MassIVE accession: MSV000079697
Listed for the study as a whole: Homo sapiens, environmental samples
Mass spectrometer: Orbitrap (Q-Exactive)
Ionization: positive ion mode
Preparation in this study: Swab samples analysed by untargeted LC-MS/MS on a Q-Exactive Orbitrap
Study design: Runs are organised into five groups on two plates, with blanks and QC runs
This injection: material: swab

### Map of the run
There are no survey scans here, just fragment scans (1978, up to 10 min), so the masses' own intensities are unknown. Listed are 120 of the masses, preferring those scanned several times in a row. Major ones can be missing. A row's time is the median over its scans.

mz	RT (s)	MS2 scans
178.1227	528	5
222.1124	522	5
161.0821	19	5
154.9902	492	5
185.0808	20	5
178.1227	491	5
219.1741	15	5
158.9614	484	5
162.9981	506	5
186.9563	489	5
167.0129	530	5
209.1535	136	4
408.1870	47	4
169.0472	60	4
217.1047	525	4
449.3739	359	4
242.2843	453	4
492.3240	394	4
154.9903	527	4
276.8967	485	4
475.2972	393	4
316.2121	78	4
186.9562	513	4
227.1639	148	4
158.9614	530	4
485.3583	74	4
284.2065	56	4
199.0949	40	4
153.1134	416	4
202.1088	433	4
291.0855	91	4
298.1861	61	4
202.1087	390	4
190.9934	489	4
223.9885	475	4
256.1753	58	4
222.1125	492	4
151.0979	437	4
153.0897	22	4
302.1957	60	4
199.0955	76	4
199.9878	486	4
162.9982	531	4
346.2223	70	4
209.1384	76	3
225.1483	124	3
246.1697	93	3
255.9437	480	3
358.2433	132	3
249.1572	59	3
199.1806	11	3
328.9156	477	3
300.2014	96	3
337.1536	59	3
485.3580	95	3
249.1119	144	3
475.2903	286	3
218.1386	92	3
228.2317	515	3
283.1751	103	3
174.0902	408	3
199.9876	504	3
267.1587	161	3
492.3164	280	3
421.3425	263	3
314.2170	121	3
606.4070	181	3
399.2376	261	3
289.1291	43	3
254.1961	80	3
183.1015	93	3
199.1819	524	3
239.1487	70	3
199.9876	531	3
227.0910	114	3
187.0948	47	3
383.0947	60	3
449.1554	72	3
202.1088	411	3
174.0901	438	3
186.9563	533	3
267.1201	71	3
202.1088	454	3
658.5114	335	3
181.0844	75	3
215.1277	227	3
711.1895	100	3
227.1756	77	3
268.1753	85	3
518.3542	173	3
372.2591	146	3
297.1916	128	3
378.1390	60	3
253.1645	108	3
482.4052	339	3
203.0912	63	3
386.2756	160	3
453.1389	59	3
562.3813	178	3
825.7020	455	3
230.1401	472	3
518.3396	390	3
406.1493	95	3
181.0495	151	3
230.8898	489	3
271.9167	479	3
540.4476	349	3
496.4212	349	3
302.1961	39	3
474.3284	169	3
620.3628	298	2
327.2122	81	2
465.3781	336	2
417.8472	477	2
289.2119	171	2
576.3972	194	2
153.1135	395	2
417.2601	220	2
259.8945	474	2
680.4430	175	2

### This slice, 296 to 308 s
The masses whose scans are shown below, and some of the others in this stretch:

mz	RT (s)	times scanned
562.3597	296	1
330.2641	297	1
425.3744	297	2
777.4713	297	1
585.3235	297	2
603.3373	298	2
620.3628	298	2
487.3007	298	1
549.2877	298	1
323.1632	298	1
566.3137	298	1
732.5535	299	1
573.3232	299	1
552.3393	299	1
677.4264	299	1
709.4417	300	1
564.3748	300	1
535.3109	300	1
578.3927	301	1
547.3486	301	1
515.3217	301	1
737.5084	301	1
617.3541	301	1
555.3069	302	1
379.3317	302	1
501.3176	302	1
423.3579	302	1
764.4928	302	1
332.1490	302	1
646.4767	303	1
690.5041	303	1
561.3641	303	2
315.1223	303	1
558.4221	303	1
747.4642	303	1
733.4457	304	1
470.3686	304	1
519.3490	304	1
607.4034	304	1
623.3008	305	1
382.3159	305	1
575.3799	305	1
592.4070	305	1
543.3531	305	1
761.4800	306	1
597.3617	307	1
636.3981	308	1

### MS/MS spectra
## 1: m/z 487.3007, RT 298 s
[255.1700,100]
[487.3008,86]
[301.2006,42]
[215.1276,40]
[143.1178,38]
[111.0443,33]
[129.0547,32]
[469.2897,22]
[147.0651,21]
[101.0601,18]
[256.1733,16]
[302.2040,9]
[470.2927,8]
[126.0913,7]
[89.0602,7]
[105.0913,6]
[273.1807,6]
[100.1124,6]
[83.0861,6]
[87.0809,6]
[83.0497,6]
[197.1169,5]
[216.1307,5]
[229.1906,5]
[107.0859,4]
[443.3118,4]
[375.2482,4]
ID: Ion formula probably C24H43N2O8+. This ion alone may not settle the call.
Annotated peaks: 83.0497: C5H7O+; 83.0861: C6H11+; 87.0809: C5H11O+; 89.0602: C4H9O2+; 100.1124: C6H14N+; 101.0601: C5H9O2+; 105.0913: C5H13O2+; 107.0859: C8H11+; 111.0443: C6H7O2+; 126.0913: C7H12NO+; 129.0547: C6H9O3+; 143.1178: C7H15N2O+; 147.0651: C6H11O4+; 197.1169: C11H17O3+; 215.1276: C11H19O4+; 229.1906: C12H25N2O2+; 255.1700: C13H23N2O3+; 273.1807: C13H25N2O4+; 301.2006: C16H29O5+; 443.3118: C23H43N2O6+ (CO2 lost); 487.3008: C24H43N2O8+ (precursor)

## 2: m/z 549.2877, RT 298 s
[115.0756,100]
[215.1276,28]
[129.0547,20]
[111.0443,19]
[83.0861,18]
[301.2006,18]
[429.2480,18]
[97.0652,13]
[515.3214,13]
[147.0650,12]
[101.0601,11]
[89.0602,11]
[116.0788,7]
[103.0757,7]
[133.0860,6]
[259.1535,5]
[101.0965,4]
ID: Formula candidates: C30H45O7S+ 0.82. If right, neutral C30H44O7S, [M+H]+. Assuming C30H45O7S+: assigned product ions: 429.2480 C26H37O3S+, 301.2006 C16H29O5+, 259.1535 C13H23O5+, 215.1276 C11H19O4+, 147.0650 C6H11O4+, 129.0547 C6H9O3+, 115.0756 C6H11O2+, 111.0443 C6H7O2+, 103.0757 C5H11O2+, 101.0965 C6H13O+, 101.0601 C5H9O2+, 97.0652 C6H9O+, 83.0861 C6H11+.

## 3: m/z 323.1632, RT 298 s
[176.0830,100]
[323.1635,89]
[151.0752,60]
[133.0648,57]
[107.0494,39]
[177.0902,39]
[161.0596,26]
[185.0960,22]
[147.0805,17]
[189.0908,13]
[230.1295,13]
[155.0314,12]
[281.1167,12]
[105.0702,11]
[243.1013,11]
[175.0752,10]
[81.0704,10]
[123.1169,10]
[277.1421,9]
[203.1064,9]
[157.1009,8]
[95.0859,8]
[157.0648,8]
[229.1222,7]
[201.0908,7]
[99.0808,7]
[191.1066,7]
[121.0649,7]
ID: Mass differences fit C3H6 to 281.1167. By mass alone: 123.1169 C9H15+, 121.0649 C8H9O+, 107.0494 C7H7O+, 105.0702 C8H9+, 99.0808 C6H11O+, 95.0859 C7H11+, 81.0704 C6H9+. Formula candidates: C16H24ClN4O+ 0.13.

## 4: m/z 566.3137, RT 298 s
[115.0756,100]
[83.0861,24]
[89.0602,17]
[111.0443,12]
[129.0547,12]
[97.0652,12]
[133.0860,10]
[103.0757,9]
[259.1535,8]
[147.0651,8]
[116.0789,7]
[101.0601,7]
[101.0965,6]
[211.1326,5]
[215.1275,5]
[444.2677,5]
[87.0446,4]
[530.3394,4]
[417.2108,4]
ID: By mass alone: 129.0547 C6H9O3+, 115.0756 C6H11O2+, 111.0443 C6H7O2+, 103.0757 C5H11O2+, 101.0965 C6H13O+, 101.0601 C5H9O2+, 97.0652 C6H9O+, 89.0602 C4H9O2+, 83.0861 C6H11+. Commonly read as 89.0602 (polyethylene glycol unit), though other structures fit.

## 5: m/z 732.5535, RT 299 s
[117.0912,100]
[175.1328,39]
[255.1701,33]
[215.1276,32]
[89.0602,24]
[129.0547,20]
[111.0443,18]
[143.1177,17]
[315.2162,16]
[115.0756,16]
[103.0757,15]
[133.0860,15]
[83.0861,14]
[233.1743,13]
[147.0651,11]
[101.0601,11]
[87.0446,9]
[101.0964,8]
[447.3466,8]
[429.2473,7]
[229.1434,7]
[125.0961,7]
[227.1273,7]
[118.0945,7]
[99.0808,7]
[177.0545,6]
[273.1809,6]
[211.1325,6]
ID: Ion formula probably C40H79NO8P+. Class: Glycerophospholipids.
Annotated peaks: 83.0861: C6H11+; 87.0446: C4H7O2+; 99.0808: C6H11O+; 101.0601: C5H9O2+; 101.0964: C6H13O+; 103.0757: C5H11O2+; 111.0443: C6H7O2+; 115.0756: C6H11O2+; 117.0912: C6H13O2+; 125.0961: C8H13O+; 129.0547: C6H9O3+; 147.0651: C6H11O4+; 175.1328: C9H19O3+; 177.0545: C10H9O3+; 211.1325: C12H19O3+; 215.1276: C11H19O4+; 227.1273: C12H19O4+; 229.1434: C12H21O4+; 233.1743: C12H25O4+; 315.2162: C17H31O5+

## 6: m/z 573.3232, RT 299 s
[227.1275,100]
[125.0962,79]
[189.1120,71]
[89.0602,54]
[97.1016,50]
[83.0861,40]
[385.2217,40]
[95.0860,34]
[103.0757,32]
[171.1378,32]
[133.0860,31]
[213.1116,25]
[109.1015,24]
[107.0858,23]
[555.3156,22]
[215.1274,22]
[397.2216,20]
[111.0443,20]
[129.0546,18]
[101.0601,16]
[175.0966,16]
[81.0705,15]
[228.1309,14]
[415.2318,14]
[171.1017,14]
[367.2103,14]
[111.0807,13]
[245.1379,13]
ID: By mass alone: 171.1378 C10H19O2+, 171.1017 C9H15O3+, 129.0546 C6H9O3+, 125.0962 C8H13O+, 111.0807 C7H11O+, 111.0443 C6H7O2+, 109.1015 C8H13+, 107.0858 C8H11+, 103.0757 C5H11O2+, 101.0601 C5H9O2+, 97.1016 C7H13+, 95.0860 C7H11+, 89.0602 C4H9O2+, 83.0861 C6H11+, 81.0705 C6H9+. Commonly read as 89.0602 (polyethylene glycol unit), though other structures fit.

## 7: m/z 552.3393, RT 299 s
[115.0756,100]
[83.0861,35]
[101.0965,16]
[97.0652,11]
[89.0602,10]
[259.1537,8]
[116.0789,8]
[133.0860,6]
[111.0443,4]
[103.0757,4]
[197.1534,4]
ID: By mass alone: 115.0756 C6H11O2+, 101.0965 C6H13O+, 97.0652 C6H9O+, 89.0602 C4H9O2+, 83.0861 C6H11+.

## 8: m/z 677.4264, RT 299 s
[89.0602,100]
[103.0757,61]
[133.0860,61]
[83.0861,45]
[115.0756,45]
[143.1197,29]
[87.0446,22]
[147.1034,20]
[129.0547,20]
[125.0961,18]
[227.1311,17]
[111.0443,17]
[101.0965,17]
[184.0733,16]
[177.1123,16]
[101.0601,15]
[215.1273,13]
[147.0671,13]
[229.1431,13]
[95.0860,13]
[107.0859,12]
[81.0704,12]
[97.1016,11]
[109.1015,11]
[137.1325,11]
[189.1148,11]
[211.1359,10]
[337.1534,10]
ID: By mass alone: 147.0671 C7H7N4+, 137.1325 C10H17+, 129.0547 C6H9O3+, 125.0961 C8H13O+, 115.0756 C6H11O2+, 111.0443 C6H7O2+, 109.1015 C8H13+, 107.0859 C8H11+, 103.0757 C5H11O2+, 101.0965 C6H13O+, 101.0601 C5H9O2+, 97.1016 C7H13+, 95.0860 C7H11+, 89.0602 C4H9O2+, 87.0446 C4H7O2+, 83.0861 C6H11+, 81.0704 C6H9+. Commonly read as 89.0602 (polyethylene glycol unit), though other structures fit.

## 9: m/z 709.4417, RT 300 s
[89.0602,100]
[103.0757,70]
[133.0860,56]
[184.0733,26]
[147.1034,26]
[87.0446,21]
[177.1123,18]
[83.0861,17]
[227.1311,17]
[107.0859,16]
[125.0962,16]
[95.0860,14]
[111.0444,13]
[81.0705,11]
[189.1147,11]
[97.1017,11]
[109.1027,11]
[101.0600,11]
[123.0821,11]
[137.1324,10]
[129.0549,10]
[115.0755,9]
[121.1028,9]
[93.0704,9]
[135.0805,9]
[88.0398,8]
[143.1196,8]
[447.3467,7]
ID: By mass alone: 137.1324 C10H17+, 135.0805 C9H11O+, 129.0549 C6H9O3+, 125.0962 C8H13O+, 115.0755 C6H11O2+, 111.0444 C6H7O2+, 107.0859 C8H11+, 103.0757 C5H11O2+, 101.0600 C5H9O2+, 97.1017 C7H13+, 95.0860 C7H11+, 93.0704 C7H9+, 89.0602 C4H9O2+, 88.0398 C3H6NO2+, 87.0446 C4H7O2+, 83.0861 C6H11+, 81.0705 C6H9+. Commonly read as 89.0602 (polyethylene glycol unit), though other structures fit.

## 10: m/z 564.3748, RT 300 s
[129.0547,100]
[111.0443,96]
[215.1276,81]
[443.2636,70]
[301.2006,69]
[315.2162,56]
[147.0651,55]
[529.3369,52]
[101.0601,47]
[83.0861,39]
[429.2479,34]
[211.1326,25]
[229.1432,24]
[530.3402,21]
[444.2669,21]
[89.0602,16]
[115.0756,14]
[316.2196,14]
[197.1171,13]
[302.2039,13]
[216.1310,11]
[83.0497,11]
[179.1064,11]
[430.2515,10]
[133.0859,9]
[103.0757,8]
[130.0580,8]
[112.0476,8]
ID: By mass alone: 129.0547 C6H9O3+, 115.0756 C6H11O2+, 111.0443 C6H7O2+, 103.0757 C5H11O2+, 101.0601 C5H9O2+, 89.0602 C4H9O2+, 83.0861 C6H11+, 83.0497 C5H7O+. Commonly read as 89.0602 (polyethylene glycol unit), though other structures fit. Formula candidates: C28H54NO10+ 0.37.

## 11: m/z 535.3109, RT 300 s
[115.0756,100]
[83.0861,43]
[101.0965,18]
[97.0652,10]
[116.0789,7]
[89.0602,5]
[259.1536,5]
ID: Ion formula probably C26H47O11+.
Annotated peaks: 83.0861: C6H11+; 89.0602: C4H9O2+; 97.0652: C6H9O+; 101.0965: C6H13O+; 115.0756: C6H11O2+; 259.1536: C13H23O5+

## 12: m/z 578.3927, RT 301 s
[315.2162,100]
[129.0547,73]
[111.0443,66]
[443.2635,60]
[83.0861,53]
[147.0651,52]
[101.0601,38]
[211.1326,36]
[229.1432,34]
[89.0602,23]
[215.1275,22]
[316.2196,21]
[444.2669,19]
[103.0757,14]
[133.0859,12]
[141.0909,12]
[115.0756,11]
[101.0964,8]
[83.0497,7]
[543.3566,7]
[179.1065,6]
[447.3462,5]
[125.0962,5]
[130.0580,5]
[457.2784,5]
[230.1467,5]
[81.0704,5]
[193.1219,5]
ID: By mass alone: 141.0909 C8H13O2+, 129.0547 C6H9O3+, 125.0962 C8H13O+, 115.0756 C6H11O2+, 111.0443 C6H7O2+, 103.0757 C5H11O2+, 101.0964 C6H13O+, 101.0601 C5H9O2+, 89.0602 C4H9O2+, 83.0861 C6H11+, 83.0497 C5H7O+, 81.0704 C6H9+. Commonly read as 89.0602 (polyethylene glycol unit), though other structures fit.

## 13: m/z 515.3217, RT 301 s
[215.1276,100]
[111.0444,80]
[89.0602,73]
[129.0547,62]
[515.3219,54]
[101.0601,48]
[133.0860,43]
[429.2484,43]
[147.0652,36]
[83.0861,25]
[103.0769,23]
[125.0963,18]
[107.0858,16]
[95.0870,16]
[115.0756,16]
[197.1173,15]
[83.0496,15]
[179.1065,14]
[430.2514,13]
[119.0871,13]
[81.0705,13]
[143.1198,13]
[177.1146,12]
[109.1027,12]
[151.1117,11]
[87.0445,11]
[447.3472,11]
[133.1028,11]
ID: C27H47O9+; most likely C27H46O9 as [M+H]+. No structure assigned.
Annotated peaks: 81.0705: C6H9+; 83.0496: C5H7O+; 83.0861: C6H11+; 87.0445: C4H7O2+; 89.0602: C4H9O2+; 101.0601: C5H9O2+; 107.0858: C8H11+; 111.0444: C6H7O2+; 115.0756: C6H11O2+; 125.0963: C8H13O+; 129.0547: C6H9O3+; 147.0652: C6H11O4+; 151.1117: C10H15O+; 179.1065: C11H15O2+; 197.1173: C11H17O3+; 215.1276: C11H19O4+; 429.2484: C22H37O8+ (C5H10O lost); 515.3219: C27H47O9+ (precursor)

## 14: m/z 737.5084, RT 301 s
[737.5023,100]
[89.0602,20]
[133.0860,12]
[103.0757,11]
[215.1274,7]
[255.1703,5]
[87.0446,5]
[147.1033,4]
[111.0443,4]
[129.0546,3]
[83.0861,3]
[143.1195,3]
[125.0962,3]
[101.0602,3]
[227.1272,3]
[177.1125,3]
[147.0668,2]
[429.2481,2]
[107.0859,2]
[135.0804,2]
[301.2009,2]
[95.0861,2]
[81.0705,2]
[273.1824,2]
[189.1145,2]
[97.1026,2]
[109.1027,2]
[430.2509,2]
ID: By mass alone: 147.0668 C7H7N4+, 135.0804 C9H11O+, 129.0546 C6H9O3+, 125.0962 C8H13O+, 111.0443 C6H7O2+, 107.0859 C8H11+, 103.0757 C5H11O2+, 101.0602 C5H9O2+, 95.0861 C7H11+, 89.0602 C4H9O2+, 87.0446 C4H7O2+, 83.0861 C6H11+, 81.0705 C6H9+. Commonly read as 89.0602 (polyethylene glycol unit), though other structures fit.

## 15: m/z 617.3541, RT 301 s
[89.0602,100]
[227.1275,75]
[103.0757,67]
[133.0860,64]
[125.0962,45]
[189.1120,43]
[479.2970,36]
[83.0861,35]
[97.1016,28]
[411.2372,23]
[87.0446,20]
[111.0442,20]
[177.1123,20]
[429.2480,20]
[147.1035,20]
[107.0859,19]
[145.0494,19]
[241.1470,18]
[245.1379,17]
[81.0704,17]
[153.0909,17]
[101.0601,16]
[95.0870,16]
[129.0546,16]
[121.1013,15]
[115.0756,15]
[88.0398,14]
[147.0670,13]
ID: Ion formula probably C31H53O12+. This ion alone may not settle the call.
Annotated peaks: 81.0704: C6H9+; 83.0861: C6H11+; 87.0446: C4H7O2+; 89.0602: C4H9O2+; 97.1016: C7H13+; 101.0601: C5H9O2+; 103.0757: C5H11O2+; 107.0859: C8H11+; 111.0442: C6H7O2+; 115.0756: C6H11O2+; 121.1013: C9H13+; 125.0962: C8H13O+; 129.0546: C6H9O3+; 145.0494: C6H9O4+; 153.0909: C9H13O2+; 189.1120: C9H17O4+; 227.1275: C12H19O4+; 245.1379: C12H21O5+; 411.2372: C22H35O7+; 429.2480: C22H37O8+

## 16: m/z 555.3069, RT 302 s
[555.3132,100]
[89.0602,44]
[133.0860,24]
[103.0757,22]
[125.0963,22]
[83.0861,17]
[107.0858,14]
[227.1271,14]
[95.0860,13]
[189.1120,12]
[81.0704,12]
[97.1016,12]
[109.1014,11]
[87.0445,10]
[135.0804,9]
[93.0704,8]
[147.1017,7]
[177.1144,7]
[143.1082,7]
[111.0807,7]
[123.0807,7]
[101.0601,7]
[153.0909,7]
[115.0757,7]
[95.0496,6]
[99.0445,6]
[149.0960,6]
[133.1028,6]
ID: By mass alone: 149.0960 C10H13O+, 147.1017 C7H15O3+, 135.0804 C9H11O+, 125.0963 C8H13O+, 123.0807 C8H11O+, 115.0757 C6H11O2+, 111.0807 C7H11O+, 109.1014 C8H13+, 107.0858 C8H11+, 103.0757 C5H11O2+, 101.0601 C5H9O2+, 99.0445 C5H7O2+, 97.1016 C7H13+, 95.0860 C7H11+, 95.0496 C6H7O+, 93.0704 C7H9+, 89.0602 C4H9O2+, 87.0445 C4H7O2+, 83.0861 C6H11+, 81.0704 C6H9+. Commonly read as 89.0602 (polyethylene glycol unit), though other structures fit. Formula candidates: C31H43N2O7+ 0.13.

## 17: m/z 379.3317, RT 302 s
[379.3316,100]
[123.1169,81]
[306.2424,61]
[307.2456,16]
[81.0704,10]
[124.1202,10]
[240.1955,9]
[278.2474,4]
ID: Ion formula probably C23H43N2O2+. This ion alone may not settle the call.
Annotated peaks: 81.0704: C6H9+; 123.1169: C9H15+; 240.1955: C14H26NO2+; 278.2474: C18H32NO+; 306.2424: C19H32NO2+ (C4H11N lost); 379.3316: C23H43N2O2+ (precursor)

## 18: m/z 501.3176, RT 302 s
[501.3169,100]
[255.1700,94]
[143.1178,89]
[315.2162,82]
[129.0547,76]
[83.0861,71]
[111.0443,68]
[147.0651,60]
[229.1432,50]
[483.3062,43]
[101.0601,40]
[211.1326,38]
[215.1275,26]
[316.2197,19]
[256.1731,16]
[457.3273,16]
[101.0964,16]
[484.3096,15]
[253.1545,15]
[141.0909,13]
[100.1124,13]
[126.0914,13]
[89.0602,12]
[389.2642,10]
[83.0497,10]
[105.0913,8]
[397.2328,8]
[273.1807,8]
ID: By mass alone: 143.1178 C7H15N2O+, 141.0909 C8H13O2+, 129.0547 C6H9O3+, 126.0914 C7H12NO+, 111.0443 C6H7O2+, 105.0913 C5H13O2+, 101.0964 C6H13O+, 101.0601 C5H9O2+, 100.1124 C6H14N+, 89.0602 C4H9O2+, 83.0861 C6H11+, 83.0497 C5H7O+. Formula candidates: C25H45N2O8+ 0.40; C26H41N6O4+ 0.10.

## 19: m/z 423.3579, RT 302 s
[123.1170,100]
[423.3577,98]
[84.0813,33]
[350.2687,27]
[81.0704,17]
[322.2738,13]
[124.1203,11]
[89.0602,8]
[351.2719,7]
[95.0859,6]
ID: C25H47N2O3+; most likely C25H46N2O3 as [M+H]+. No structure assigned.
Annotated peaks: 81.0704: C6H9+; 84.0813: C5H10N+; 95.0859: C7H11+; 123.1170: C9H15+; 322.2738: C20H36NO2+; 350.2687: C21H36NO3+ (C4H11N lost); 423.3577: C25H47N2O3+ (precursor)

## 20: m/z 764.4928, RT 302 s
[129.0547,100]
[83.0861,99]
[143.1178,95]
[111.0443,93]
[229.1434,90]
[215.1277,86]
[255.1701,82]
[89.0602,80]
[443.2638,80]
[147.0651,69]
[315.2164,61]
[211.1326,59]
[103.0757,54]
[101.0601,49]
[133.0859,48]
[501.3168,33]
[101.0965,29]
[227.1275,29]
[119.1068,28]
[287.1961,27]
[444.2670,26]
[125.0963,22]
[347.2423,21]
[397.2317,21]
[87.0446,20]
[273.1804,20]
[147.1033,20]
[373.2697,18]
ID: By mass alone: 143.1178 C7H15N2O+, 129.0547 C6H9O3+, 125.0963 C8H13O+, 119.1068 C6H15O2+, 111.0443 C6H7O2+, 103.0757 C5H11O2+, 101.0965 C6H13O+, 101.0601 C5H9O2+, 89.0602 C4H9O2+, 87.0446 C4H7O2+, 83.0861 C6H11+. Commonly read as 89.0602 (polyethylene glycol unit), though other structures fit.

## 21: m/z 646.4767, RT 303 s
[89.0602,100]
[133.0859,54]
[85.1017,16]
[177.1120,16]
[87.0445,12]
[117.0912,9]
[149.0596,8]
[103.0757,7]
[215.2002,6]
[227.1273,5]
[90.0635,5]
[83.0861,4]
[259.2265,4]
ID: By mass alone: 117.0912 C6H13O2+, 103.0757 C5H11O2+, 89.0602 C4H9O2+, 87.0445 C4H7O2+, 85.1017 C6H13+. Commonly read as 89.0602 (polyethylene glycol unit), though other structures fit.

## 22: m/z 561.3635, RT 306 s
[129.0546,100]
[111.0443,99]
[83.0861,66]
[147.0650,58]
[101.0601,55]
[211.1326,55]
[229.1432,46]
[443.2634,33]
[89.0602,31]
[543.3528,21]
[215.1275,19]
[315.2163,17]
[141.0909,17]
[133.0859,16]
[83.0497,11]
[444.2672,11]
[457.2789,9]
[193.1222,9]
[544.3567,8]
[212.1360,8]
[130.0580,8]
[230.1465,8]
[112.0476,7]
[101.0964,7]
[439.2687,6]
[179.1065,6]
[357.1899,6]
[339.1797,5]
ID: Formula C29H52O10 ([M+H]+), rings plus double bonds: 4. No structure assigned.
Annotated peaks: 83.0497: C5H7O+; 83.0861: C6H11+; 89.0602: C4H9O2+; 101.0601: C5H9O2+; 101.0964: C6H13O+; 111.0443: C6H7O2+; 129.0546: C6H9O3+; 141.0909: C8H13O2+; 147.0650: C6H11O4+; 179.1065: C11H15O2+; 193.1222: C12H17O2+; 211.1326: C12H19O3+; 215.1275: C11H19O4+; 229.1432: C12H21O4+; 315.2163: C17H31O5+; 443.2634: C23H39O8+; 457.2789: C24H41O8+; 543.3528: C29H51O9+ (H2O lost)

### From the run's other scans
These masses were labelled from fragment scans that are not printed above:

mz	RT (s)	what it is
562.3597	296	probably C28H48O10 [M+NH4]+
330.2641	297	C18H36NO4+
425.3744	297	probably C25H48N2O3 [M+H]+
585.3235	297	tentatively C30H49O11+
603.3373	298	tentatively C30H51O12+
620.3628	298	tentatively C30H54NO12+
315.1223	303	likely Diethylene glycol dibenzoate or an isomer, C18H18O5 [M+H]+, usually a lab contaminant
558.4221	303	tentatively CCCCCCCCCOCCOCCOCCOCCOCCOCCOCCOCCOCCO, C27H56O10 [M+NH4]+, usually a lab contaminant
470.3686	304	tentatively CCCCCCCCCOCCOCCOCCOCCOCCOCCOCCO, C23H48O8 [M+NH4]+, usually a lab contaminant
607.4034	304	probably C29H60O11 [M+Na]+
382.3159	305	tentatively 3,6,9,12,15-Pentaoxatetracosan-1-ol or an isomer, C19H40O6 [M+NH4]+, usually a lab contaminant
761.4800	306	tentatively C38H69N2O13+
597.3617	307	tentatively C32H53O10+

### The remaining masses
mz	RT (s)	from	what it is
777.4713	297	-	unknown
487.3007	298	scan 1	tentatively C24H43N2O8+
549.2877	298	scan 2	unknown
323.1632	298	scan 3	unknown
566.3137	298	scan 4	unknown
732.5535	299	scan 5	tentatively C40H79NO8P+
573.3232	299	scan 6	unknown
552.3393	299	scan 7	unknown
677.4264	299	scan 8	unknown
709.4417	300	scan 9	unknown
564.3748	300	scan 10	unknown
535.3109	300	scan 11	tentatively C26H47O11+
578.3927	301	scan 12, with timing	probably [M+NH4]+ of the molecule that gives 561.3641 (C29H52O10)
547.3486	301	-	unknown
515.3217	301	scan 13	probably C27H46O9 [M+H]+
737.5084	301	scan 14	unknown
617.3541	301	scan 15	tentatively C31H53O12+
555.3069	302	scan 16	unknown
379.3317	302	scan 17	tentatively C23H43N2O2+
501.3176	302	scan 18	unknown
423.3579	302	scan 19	probably C25H46N2O3 [M+H]+
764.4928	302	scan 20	unknown
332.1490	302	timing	probably [M+NH4]+ of the molecule that gives 315.1223 (likely Diethylene glycol dibenzoate or an isomer), usually a lab contaminant
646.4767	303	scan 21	unknown
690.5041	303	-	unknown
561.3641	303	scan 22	probably C29H52O10 [M+H]+
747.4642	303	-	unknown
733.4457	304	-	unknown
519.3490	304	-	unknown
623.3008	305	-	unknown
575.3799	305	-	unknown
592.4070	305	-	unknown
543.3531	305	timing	probably [M+H-H2O]+ of the molecule that gives 561.3641 (C29H52O10)
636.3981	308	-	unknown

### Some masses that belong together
- At 303 s, 3 masses probably come from one molecule, C29H52O10: 561.3641 [M+H]+, 578.3927 [M+NH4]+ and 543.3531 [M+H-H2O]+.
- At 303 s, 2 masses probably come from one molecule, likely Diethylene glycol dibenzoate or an isomer (C18H18O5), usually a lab contaminant: 315.1223 [M+H]+ and 332.1490 [M+NH4]+.